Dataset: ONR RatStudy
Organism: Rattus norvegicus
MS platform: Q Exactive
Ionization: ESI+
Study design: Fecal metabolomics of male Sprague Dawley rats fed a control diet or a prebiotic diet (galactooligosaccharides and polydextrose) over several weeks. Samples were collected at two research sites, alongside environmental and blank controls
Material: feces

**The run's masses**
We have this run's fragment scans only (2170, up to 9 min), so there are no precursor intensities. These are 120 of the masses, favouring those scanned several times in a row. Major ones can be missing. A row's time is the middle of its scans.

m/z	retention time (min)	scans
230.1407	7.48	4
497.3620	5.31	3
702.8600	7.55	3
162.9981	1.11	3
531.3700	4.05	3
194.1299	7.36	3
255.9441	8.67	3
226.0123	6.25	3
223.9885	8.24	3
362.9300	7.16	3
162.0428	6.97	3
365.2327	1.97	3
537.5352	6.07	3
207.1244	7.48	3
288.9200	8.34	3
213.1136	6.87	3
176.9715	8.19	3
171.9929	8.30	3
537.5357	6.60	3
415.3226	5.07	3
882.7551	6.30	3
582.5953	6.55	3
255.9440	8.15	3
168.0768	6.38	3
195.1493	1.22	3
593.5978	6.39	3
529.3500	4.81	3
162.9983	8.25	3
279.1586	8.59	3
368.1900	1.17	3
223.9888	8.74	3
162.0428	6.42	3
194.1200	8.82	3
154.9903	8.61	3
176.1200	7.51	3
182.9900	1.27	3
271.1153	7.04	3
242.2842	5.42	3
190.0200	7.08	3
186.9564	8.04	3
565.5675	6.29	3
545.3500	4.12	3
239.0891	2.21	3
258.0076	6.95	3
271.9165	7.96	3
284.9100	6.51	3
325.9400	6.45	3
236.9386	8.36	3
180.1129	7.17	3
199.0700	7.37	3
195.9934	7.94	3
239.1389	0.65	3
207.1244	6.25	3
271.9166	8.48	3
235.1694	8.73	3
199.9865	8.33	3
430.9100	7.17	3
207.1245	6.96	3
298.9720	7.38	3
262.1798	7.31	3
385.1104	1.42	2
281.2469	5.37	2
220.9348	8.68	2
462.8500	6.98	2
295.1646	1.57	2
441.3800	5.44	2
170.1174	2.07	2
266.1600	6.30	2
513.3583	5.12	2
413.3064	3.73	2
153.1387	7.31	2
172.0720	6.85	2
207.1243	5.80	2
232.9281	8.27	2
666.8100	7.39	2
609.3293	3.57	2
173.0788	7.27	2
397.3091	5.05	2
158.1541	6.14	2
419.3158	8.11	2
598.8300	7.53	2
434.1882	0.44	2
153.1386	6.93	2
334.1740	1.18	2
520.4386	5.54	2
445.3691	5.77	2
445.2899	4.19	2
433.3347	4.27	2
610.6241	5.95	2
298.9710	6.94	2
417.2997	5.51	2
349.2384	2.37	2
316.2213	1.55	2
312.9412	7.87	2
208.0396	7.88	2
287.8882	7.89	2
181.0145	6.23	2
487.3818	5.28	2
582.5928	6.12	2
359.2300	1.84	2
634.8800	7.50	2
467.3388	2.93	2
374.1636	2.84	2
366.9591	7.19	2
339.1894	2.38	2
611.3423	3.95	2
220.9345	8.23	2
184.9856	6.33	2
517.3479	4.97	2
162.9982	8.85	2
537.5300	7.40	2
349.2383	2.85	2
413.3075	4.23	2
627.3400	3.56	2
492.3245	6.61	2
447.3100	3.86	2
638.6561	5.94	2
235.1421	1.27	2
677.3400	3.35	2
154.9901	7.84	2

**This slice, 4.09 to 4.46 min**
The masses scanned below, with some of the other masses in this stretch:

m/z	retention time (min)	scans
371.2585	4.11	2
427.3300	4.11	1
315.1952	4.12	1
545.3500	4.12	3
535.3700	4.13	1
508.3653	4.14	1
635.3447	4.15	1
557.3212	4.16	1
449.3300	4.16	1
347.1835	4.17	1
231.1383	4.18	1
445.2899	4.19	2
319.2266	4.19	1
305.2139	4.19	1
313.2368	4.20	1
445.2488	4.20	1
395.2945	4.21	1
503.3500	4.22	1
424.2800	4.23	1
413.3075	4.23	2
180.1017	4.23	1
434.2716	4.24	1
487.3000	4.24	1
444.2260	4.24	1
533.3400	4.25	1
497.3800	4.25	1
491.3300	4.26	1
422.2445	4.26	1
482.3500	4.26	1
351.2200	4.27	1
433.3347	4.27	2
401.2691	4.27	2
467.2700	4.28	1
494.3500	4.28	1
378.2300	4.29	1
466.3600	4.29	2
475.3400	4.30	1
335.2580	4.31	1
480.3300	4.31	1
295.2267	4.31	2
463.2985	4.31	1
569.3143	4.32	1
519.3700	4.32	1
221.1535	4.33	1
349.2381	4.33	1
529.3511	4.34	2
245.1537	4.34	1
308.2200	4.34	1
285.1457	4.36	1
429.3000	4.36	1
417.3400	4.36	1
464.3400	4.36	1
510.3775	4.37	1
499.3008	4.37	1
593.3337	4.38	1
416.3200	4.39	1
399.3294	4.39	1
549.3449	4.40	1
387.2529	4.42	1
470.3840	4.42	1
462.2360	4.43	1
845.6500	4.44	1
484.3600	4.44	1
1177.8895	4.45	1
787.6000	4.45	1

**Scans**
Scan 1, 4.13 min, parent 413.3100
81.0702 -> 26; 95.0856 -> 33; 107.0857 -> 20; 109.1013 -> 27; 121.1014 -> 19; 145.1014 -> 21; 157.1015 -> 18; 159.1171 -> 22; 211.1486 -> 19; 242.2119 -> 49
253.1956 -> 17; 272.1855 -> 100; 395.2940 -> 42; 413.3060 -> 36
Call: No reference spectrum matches. No formula scored well. By mass alone: 159.1171 C12H15+, 157.1015 C12H13+, 145.1014 C11H13+, 121.1014 C9H13+, 109.1013 C8H13+, 107.0857 C8H11+, 95.0856 C7H11+, 81.0702 C6H9+.

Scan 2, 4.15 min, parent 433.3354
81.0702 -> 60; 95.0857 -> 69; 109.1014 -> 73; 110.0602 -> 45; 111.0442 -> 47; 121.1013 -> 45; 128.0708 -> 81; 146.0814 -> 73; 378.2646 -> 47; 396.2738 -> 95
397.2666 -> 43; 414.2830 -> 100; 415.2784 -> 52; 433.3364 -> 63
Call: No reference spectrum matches. No formula scored well. By mass alone: 146.0814 C6H12NO3+, 121.1013 C9H13+, 109.1014 C8H13+, 95.0857 C7H11+, 81.0702 C6H9+.

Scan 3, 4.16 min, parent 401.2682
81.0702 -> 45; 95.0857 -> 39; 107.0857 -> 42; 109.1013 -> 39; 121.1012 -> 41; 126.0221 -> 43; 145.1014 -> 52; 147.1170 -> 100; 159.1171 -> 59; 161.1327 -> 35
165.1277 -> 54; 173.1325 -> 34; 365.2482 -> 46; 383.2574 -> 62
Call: Likely formula C25H36O4 ([M+H]+, ion C25H37O4+). Likely class: Steroids and steroid derivatives.
Annotated peaks:
- m/z 81.0702 C6H9+
- m/z 95.0857 C7H11+
- m/z 107.0857 C8H11+
- m/z 109.1013 C8H13+
- m/z 121.1012 C9H13+
- m/z 145.1014 C11H13+
- m/z 147.1170 C11H15+
- m/z 159.1171 C12H15+
- m/z 161.1327 C12H17+
- m/z 165.1277 C11H17O+
- m/z 173.1325 C13H17+
- m/z 365.2482 C25H33O2+ loss of 2 H2O
- m/z 383.2574 C25H35O3+ loss of H2O

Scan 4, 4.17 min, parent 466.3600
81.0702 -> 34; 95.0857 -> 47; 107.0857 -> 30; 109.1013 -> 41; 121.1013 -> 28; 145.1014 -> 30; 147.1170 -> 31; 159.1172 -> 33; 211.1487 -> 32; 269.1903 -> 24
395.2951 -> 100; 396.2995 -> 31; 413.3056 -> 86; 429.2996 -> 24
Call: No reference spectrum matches. No formula scored well. By mass alone: 159.1172 C12H15+, 147.1170 C11H15+, 145.1014 C11H13+, 121.1013 C9H13+, 109.1013 C8H13+, 107.0857 C8H11+, 95.0857 C7H11+, 81.0702 C6H9+.

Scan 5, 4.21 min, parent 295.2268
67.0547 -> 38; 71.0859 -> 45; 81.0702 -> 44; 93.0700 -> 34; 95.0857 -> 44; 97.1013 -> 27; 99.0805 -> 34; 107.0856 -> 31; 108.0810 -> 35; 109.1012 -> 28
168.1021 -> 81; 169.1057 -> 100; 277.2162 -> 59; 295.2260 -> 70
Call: Ion formula C18H31O3+; adduct and structure open.
Annotated peaks:
- m/z 67.0547 C5H7+
- m/z 71.0859 C5H11+
- m/z 81.0702 C6H9+
- m/z 93.0700 C7H9+
- m/z 95.0857 C7H11+
- m/z 97.1013 C7H13+
- m/z 99.0805 C6H11O+
- m/z 107.0856 C8H11+
- m/z 109.1012 C8H13+
- m/z 277.2162 C18H29O2+ loss of H2O
- m/z 295.2260 precursor

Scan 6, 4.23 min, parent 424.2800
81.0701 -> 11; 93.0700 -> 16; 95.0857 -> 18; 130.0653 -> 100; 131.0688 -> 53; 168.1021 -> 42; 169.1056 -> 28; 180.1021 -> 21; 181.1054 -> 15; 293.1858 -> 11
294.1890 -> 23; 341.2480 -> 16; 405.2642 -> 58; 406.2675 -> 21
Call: Best ion formula, uncertain: C22H38N3O5+. The call may need more than this one scan.
Annotated peaks:
- m/z 81.0701 C6H9+
- m/z 93.0700 C7H9+
- m/z 95.0857 C7H11+
- m/z 130.0653 C9H8N+
- m/z 168.1021 C9H14NO2+
- m/z 180.1021 C10H14NO2+
- m/z 293.1858 C16H25N2O3+
- m/z 341.2480 C21H31N3O+•
- m/z 405.2642 C22H35N3O4+•

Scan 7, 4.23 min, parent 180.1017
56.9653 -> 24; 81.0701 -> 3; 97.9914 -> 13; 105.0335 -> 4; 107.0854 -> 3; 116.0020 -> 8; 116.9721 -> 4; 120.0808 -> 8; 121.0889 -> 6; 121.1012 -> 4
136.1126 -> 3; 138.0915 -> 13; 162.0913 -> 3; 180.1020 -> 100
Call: Ion formula C10H14NO2+; adduct and structure open.

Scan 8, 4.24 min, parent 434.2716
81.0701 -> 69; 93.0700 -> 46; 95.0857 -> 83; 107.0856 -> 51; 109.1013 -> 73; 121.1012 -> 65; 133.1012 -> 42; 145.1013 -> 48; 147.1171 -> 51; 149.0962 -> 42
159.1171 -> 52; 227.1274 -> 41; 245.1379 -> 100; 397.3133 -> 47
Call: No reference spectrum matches. No formula scored well. By mass alone: 159.1171 C12H15+, 147.1171 C11H15+, 145.1013 C11H13+, 133.1012 C10H13+, 121.1012 C9H13+, 109.1013 C8H13+, 107.0856 C8H11+, 95.0857 C7H11+, 93.0700 C7H9+, 81.0701 C6H9+.

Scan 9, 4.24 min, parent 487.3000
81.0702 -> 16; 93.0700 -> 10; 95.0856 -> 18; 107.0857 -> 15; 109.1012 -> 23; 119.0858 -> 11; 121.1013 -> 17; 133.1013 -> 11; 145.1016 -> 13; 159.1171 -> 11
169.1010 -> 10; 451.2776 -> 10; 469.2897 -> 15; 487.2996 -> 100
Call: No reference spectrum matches. Ranked ion formulas (unconfirmed): C28H43N2O3S+, score 0.48; C24H43N2O8+, score 0.20. Neutral losses: H2O to 469.2897, 2 H2O to 451.2776. By mass alone: 169.1010 C13H13+, 159.1171 C12H15+, 145.1016 C11H13+, 133.1013 C10H13+, 121.1013 C9H13+, 119.0858 C9H11+, 109.1012 C8H13+, 107.0857 C8H11+, 95.0856 C7H11+, 93.0700 C7H9+, 81.0702 C6H9+.

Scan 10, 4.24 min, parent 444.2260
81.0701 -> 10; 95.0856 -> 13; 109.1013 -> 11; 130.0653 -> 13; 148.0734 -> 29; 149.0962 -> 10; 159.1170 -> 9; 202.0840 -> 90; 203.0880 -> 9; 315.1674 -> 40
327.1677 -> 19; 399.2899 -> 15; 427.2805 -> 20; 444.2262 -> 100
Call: Best ion formula, uncertain: C25H31N3NaO3+. A better scan would help confirm this.
Annotated peaks:
- m/z 81.0701 C6H9+
- m/z 95.0856 C7H11+
- m/z 109.1013 C8H13+
- m/z 130.0653 C9H8N+
- m/z 148.0734 C7H11NNaO+
- m/z 149.0962 C10H13O+
- m/z 159.1170 C12H15+
- m/z 202.0840 C10H13NNaO2+
- m/z 315.1674 C16H24N2NaO3+
- m/z 327.1677 C17H24N2NaO3+
- m/z 444.2262 precursor

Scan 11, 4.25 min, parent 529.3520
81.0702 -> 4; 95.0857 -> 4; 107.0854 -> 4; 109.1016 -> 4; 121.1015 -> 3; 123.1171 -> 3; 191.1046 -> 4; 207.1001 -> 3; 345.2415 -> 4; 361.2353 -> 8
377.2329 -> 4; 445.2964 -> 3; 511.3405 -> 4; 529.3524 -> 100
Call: Best ion formula, uncertain: C32H49O6+.
Annotated peaks:
- m/z 81.0702 C6H9+
- m/z 95.0857 C7H11+
- m/z 107.0854 C8H11+
- m/z 109.1016 C8H13+
- m/z 121.1015 C9H13+
- m/z 123.1171 C9H15+
- m/z 345.2415 C22H33O3+
- m/z 361.2353 C22H33O4+
- m/z 377.2329 C22H33O5+
- m/z 445.2964 C27H41O5+ loss of C5H8O
- m/z 511.3405 C32H47O5+ loss of H2O
- m/z 529.3524 precursor

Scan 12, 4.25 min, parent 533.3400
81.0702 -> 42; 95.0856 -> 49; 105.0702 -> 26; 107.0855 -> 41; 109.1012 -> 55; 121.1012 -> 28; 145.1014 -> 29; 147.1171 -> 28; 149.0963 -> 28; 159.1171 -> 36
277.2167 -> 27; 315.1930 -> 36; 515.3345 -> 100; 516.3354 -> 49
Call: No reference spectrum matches. No formula scored well. By mass alone: 159.1171 C12H15+, 147.1171 C11H15+, 145.1014 C11H13+, 121.1012 C9H13+, 109.1012 C8H13+, 107.0855 C8H11+, 105.0702 C8H9+, 95.0856 C7H11+, 81.0702 C6H9+.

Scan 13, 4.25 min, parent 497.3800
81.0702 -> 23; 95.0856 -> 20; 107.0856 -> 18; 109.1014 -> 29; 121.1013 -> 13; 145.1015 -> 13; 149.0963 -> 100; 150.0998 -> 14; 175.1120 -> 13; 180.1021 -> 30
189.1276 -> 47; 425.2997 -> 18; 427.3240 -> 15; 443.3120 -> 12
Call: Likely formula C29H52O6 ([M+H]+, ion C29H53O6+).
Annotated peaks:
- m/z 81.0702 C6H9+
- m/z 95.0856 C7H11+
- m/z 107.0856 C8H11+
- m/z 109.1014 C8H13+
- m/z 121.1013 C9H13+
- m/z 145.1015 C11H13+
- m/z 149.0963 C10H13O+
- m/z 175.1120 C12H15O+
- m/z 189.1276 C13H17O+

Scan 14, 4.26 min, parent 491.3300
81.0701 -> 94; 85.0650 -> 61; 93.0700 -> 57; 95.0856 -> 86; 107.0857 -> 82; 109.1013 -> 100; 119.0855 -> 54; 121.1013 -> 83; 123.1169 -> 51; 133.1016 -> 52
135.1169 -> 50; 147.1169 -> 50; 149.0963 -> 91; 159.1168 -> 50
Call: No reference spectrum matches. Ranked ion formulas (unconfirmed): C36H43O+, score 0.37. By mass alone: 159.1168 C12H15+, 147.1169 C11H15+, 135.1169 C10H15+, 133.1016 C10H13+, 123.1169 C9H15+, 121.1013 C9H13+, 119.0855 C9H11+, 109.1013 C8H13+, 107.0857 C8H11+, 95.0856 C7H11+, 93.0700 C7H9+, 81.0701 C6H9+.

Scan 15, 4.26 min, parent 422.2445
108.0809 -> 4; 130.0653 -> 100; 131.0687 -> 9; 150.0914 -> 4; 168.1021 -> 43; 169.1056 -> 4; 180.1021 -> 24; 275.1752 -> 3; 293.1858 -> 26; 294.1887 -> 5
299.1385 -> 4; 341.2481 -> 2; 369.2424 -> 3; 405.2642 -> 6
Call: Likely formula C25H31N3O3 ([M+H]+, ion C25H32N3O3+).
Annotated peaks:
- m/z 108.0809 C7H10N+
- m/z 130.0653 C9H8N+
- m/z 168.1021 C9H14NO2+
- m/z 180.1021 C10H14NO2+
- m/z 293.1858 C16H25N2O3+

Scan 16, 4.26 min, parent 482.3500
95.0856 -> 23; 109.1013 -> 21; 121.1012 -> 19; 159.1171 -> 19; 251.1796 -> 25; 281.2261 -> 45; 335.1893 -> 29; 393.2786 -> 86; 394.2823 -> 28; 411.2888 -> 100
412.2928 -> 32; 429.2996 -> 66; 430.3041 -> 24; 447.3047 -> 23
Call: Likely formula C27H44O6 ([M+NH4]+, ion C27H48NO6+). Likely class: Steroids and steroid derivatives.
Candidates for C27H44O6 [M+NH4]+, with the chance of each:
- CC(CC=CC(CO)C(=O)O)C1CCC2C3C(O)CC4CC(O)CCC4(C)C3CC(O)C12C: 0.11
- none of these: 0.89
Annotated peaks:
- m/z 95.0856 C7H11+
- m/z 109.1013 C8H13+
- m/z 121.1012 C9H13+
- m/z 159.1171 C12H15+
- m/z 251.1796 C19H23+
- m/z 393.2786 C27H37O2+
- m/z 411.2888 C27H39O3+
- m/z 429.2996 C27H41O4+ loss of 2 H2O + NH3

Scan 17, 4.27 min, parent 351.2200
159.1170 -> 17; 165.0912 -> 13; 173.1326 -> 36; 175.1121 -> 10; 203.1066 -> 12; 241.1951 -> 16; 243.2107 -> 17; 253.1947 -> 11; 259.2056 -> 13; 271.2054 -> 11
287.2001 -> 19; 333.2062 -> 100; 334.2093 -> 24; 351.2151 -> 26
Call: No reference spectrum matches. Ranked ion formulas (unconfirmed): C21H27N4O+, score 0.40. By mass alone: 173.1326 C13H17+, 159.1170 C12H15+.

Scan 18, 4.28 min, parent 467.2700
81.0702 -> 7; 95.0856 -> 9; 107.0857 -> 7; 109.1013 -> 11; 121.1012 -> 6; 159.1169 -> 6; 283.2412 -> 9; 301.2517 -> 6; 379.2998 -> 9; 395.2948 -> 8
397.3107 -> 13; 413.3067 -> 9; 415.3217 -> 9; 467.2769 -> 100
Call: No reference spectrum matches. No formula scored well. By mass alone: 159.1169 C12H15+, 121.1012 C9H13+, 109.1013 C8H13+, 107.0857 C8H11+, 95.0856 C7H11+, 81.0702 C6H9+.

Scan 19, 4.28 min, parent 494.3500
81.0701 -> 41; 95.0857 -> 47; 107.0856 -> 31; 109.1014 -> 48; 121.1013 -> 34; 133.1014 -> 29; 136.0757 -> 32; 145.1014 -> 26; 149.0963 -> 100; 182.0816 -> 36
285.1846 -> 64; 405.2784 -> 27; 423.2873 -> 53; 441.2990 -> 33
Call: Best ion formula, uncertain: C28H48NO6+. Another ion of the same compound would help confirm this.
Annotated peaks:
- m/z 81.0701 C6H9+
- m/z 95.0857 C7H11+
- m/z 107.0856 C8H11+
- m/z 109.1014 C8H13+
- m/z 121.1013 C9H13+
- m/z 133.1014 C10H13+
- m/z 145.1014 C11H13+
- m/z 149.0963 C10H13O+
- m/z 182.0816 C9H12NO3+
- m/z 405.2784 C28H37O2+
- m/z 423.2873 C28H39O3+
- m/z 441.2990 C28H41O4+ loss of 2 H2O + NH3

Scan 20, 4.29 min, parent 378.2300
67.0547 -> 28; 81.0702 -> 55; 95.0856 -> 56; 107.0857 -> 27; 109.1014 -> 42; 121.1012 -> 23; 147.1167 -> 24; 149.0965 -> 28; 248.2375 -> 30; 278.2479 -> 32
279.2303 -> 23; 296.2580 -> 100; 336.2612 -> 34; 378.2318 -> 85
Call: Best ion formula, uncertain: C18H36NO5S+. A better scan would help confirm this.
Annotated peaks:
- m/z 67.0547 C5H7+
- m/z 81.0702 C6H9+
- m/z 95.0856 C7H11+
- m/z 107.0857 C8H11+
- m/z 109.1014 C8H13+
- m/z 121.1012 C9H13+
- m/z 147.1167 C11H15+
- m/z 149.0965 C10H13O+
- m/z 248.2375 C17H30N+
- m/z 278.2479 C18H32NO+
- m/z 296.2580 C18H34NO2+ loss of H2O3S
- m/z 378.2318 precursor

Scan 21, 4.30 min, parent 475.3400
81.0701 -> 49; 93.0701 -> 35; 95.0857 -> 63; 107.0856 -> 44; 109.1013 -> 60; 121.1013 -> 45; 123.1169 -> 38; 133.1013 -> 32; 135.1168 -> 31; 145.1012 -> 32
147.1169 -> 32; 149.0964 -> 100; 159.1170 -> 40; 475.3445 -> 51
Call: Best ion formula, uncertain: C29H47O5+.
Annotated peaks:
- m/z 81.0701 C6H9+
- m/z 93.0701 C7H9+
- m/z 95.0857 C7H11+
- m/z 107.0856 C8H11+
- m/z 109.1013 C8H13+
- m/z 121.1013 C9H13+
- m/z 123.1169 C9H15+
- m/z 133.1013 C10H13+
- m/z 135.1168 C10H15+
- m/z 145.1012 C11H13+
- m/z 147.1169 C11H15+
- m/z 149.0964 C10H13O+
- m/z 159.1170 C12H15+
- m/z 475.3445 precursor

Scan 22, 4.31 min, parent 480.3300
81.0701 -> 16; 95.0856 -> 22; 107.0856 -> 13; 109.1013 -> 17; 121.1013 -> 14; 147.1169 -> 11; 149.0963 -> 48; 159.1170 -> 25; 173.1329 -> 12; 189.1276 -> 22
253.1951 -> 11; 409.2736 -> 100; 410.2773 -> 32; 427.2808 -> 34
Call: Likely formula C27H42O6 ([M+NH4]+, ion C27H46NO6+). A better scan would help confirm this.
Annotated peaks:
- m/z 81.0701 C6H9+
- m/z 95.0856 C7H11+
- m/z 107.0856 C8H11+
- m/z 109.1013 C8H13+
- m/z 121.1013 C9H13+
- m/z 147.1169 C11H15+
- m/z 149.0963 C10H13O+
- m/z 159.1170 C12H15+
- m/z 173.1329 C13H17+
- m/z 189.1276 C13H17O+
- m/z 253.1951 C19H25+
- m/z 409.2736 C27H37O3+

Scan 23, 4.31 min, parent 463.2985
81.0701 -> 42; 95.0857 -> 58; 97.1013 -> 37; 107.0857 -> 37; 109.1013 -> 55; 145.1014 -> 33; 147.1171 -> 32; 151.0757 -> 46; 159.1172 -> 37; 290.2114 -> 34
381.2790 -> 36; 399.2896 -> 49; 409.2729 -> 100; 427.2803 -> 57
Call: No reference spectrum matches. No formula scored well. By mass alone: 159.1172 C12H15+, 147.1171 C11H15+, 145.1014 C11H13+, 109.1013 C8H13+, 107.0857 C8H11+, 97.1013 C7H13+, 95.0857 C7H11+, 81.0701 C6H9+.

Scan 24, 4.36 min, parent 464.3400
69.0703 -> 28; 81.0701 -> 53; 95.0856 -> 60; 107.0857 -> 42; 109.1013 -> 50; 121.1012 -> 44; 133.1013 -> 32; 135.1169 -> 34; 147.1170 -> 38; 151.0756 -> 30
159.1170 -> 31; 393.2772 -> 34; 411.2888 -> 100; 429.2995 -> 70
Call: Best ion formula, uncertain: C27H46NO5+. Another ion of the same compound would help confirm this.
Annotated peaks:
- m/z 69.0703 C5H9+
- m/z 81.0701 C6H9+
- m/z 95.0856 C7H11+
- m/z 107.0857 C8H11+
- m/z 109.1013 C8H13+
- m/z 121.1012 C9H13+
- m/z 133.1013 C10H13+
- m/z 135.1169 C10H15+
- m/z 147.1170 C11H15+
- m/z 151.0756 C9H11O2+
- m/z 159.1170 C12H15+
- m/z 393.2772 C27H37O2+
- m/z 411.2888 C27H39O3+ loss of 2 H2O + NH3
- m/z 429.2995 C27H41O4+ loss of H2O + NH3

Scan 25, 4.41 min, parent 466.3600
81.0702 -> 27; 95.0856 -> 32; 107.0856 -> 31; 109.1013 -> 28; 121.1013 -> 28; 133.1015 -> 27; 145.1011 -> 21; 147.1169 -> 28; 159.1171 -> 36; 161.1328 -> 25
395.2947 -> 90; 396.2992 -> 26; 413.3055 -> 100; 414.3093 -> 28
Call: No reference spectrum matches. No formula scored well. By mass alone: 161.1328 C12H17+, 159.1171 C12H15+, 147.1169 C11H15+, 145.1011 C11H13+, 133.1015 C10H13+, 121.1013 C9H13+, 109.1013 C8H13+, 107.0856 C8H11+, 95.0856 C7H11+, 81.0702 C6H9+.

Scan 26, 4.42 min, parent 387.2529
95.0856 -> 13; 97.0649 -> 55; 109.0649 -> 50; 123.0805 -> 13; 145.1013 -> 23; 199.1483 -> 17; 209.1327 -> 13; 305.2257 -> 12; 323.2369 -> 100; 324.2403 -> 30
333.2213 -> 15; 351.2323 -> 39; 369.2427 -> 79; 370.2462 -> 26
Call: [M+H]+ of C24H34O4; a weak lead is 3,12-Dioxochol-4-en-24-oic Acid, CC(CCC(=O)O)C1CCC2C3CCC4=CC(=O)CCC4(C)C3CC(=O)C12C or something close to it. Likely class: Steroids and steroid derivatives.
Candidates for C24H34O4 [M+H]+, with the chance of each:
- 3,12-Dioxochol-4-en-24-oic Acid, CC(CCC(=O)O)C1CCC2C3CCC4=CC(=O)CCC4(C)C3CC(=O)C12C: 0.40
- CC12CCC(=O)C=C1CCC1C2CCC2(C)C1C1CCC1C2(O)CCC(=O)O: 0.03
- none of these: 0.57
Annotated peaks:
- m/z 95.0856 C7H11+
- m/z 97.0649 C6H9O+
- m/z 109.0649 C7H9O+
- m/z 123.0805 C8H11O+
- m/z 145.1013 C11H13+
- m/z 199.1483 C15H19+
- m/z 209.1327 C16H17+
- m/z 305.2257 C23H29+
- m/z 323.2369 C23H31O+ loss of CH2O2 + H2O
- m/z 333.2213 C24H29O+ loss of 3 H2O
- m/z 351.2323 C24H31O2+ loss of 2 H2O
- m/z 369.2427 C24H33O3+ loss of H2O

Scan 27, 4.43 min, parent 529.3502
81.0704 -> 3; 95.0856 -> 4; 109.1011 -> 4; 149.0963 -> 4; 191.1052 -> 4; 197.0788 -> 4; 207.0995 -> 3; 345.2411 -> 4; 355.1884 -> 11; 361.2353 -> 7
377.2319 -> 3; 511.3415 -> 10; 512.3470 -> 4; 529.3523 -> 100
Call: Best ion formula, uncertain: C30H50NaO6+.
Annotated peaks:
- m/z 81.0704 C6H9+
- m/z 95.0856 C7H11+
- m/z 109.1011 C8H13+
- m/z 149.0963 C10H13O+
- m/z 191.1052 C10H16NaO2+
- m/z 197.0788 C8H14NaO4+
- m/z 207.0995 C10H16NaO3+
- m/z 355.1884 C20H28NaO4+
- m/z 511.3415 C30H48NaO5+ loss of H2O
- m/z 529.3523 precursor

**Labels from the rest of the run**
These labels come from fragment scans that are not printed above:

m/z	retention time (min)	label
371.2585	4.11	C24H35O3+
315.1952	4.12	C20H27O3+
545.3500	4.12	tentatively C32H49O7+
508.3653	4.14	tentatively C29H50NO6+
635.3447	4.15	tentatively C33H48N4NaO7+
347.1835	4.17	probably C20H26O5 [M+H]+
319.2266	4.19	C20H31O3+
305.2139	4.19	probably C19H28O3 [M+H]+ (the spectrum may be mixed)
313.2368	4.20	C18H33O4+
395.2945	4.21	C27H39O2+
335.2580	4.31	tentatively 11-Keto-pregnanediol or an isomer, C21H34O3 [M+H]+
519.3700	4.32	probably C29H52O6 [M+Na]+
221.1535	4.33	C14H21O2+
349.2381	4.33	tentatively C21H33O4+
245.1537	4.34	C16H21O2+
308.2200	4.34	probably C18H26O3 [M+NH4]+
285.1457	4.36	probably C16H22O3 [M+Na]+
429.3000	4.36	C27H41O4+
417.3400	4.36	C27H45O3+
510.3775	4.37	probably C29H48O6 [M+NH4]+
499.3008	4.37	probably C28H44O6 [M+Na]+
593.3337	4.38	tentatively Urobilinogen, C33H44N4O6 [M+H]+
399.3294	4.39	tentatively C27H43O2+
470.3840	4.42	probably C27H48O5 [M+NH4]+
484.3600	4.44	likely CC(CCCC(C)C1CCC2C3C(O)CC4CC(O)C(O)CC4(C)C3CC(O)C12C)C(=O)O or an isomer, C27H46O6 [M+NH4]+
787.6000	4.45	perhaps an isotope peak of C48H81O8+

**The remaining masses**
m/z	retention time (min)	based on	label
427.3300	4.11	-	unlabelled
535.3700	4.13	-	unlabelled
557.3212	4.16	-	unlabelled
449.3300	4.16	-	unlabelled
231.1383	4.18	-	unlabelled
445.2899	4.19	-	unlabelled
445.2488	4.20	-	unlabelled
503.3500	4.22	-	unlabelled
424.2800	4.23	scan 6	tentatively C22H38N3O5+
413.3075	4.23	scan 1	unlabelled
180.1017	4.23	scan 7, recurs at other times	probably C10H14NO2+ (perhaps background, or a peak's tail)
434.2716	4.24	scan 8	unlabelled
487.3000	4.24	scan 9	unlabelled
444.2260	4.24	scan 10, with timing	probably [M+Na]+ of the molecule that gives 422.2445 (C25H31N3O3)
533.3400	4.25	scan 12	unlabelled
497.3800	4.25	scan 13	probably C29H52O6 [M+H]+
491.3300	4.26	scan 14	unlabelled
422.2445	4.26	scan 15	probably C25H31N3O3 [M+H]+
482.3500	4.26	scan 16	probably C27H44O6 [M+NH4]+
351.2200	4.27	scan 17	unlabelled
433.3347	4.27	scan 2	unlabelled
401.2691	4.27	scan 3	probably C25H36O4 [M+H]+
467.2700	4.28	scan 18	unlabelled
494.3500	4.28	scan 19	tentatively C28H48NO6+
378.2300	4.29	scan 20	tentatively C18H36NO5S+
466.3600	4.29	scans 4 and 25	unlabelled
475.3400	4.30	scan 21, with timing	probably [M+H-H2O]+ of the molecule that gives 510.3775 (C29H48O6)
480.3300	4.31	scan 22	probably C27H42O6 [M+NH4]+
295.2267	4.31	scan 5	C18H31O3+
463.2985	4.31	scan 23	unlabelled
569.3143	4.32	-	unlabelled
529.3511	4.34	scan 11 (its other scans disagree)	tentatively C32H49O6+
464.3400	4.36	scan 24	tentatively C27H46NO5+
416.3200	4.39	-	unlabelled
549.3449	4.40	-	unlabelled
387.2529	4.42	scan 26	tentatively 3,12-Dioxochol-4-en-24-oic Acid or an isomer, C24H34O4 [M+H]+
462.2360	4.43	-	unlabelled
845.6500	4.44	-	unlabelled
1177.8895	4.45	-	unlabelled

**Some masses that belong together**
- At 4.26 min, 2 masses probably come from one molecule, C25H31N3O3: 422.2445 [M+H]+ and 444.2260 [M+Na]+.
- At 4.37 min, 2 masses probably come from one molecule, C29H48O6: 510.3775 [M+NH4]+ and 475.3400 [M+H-H2O]+.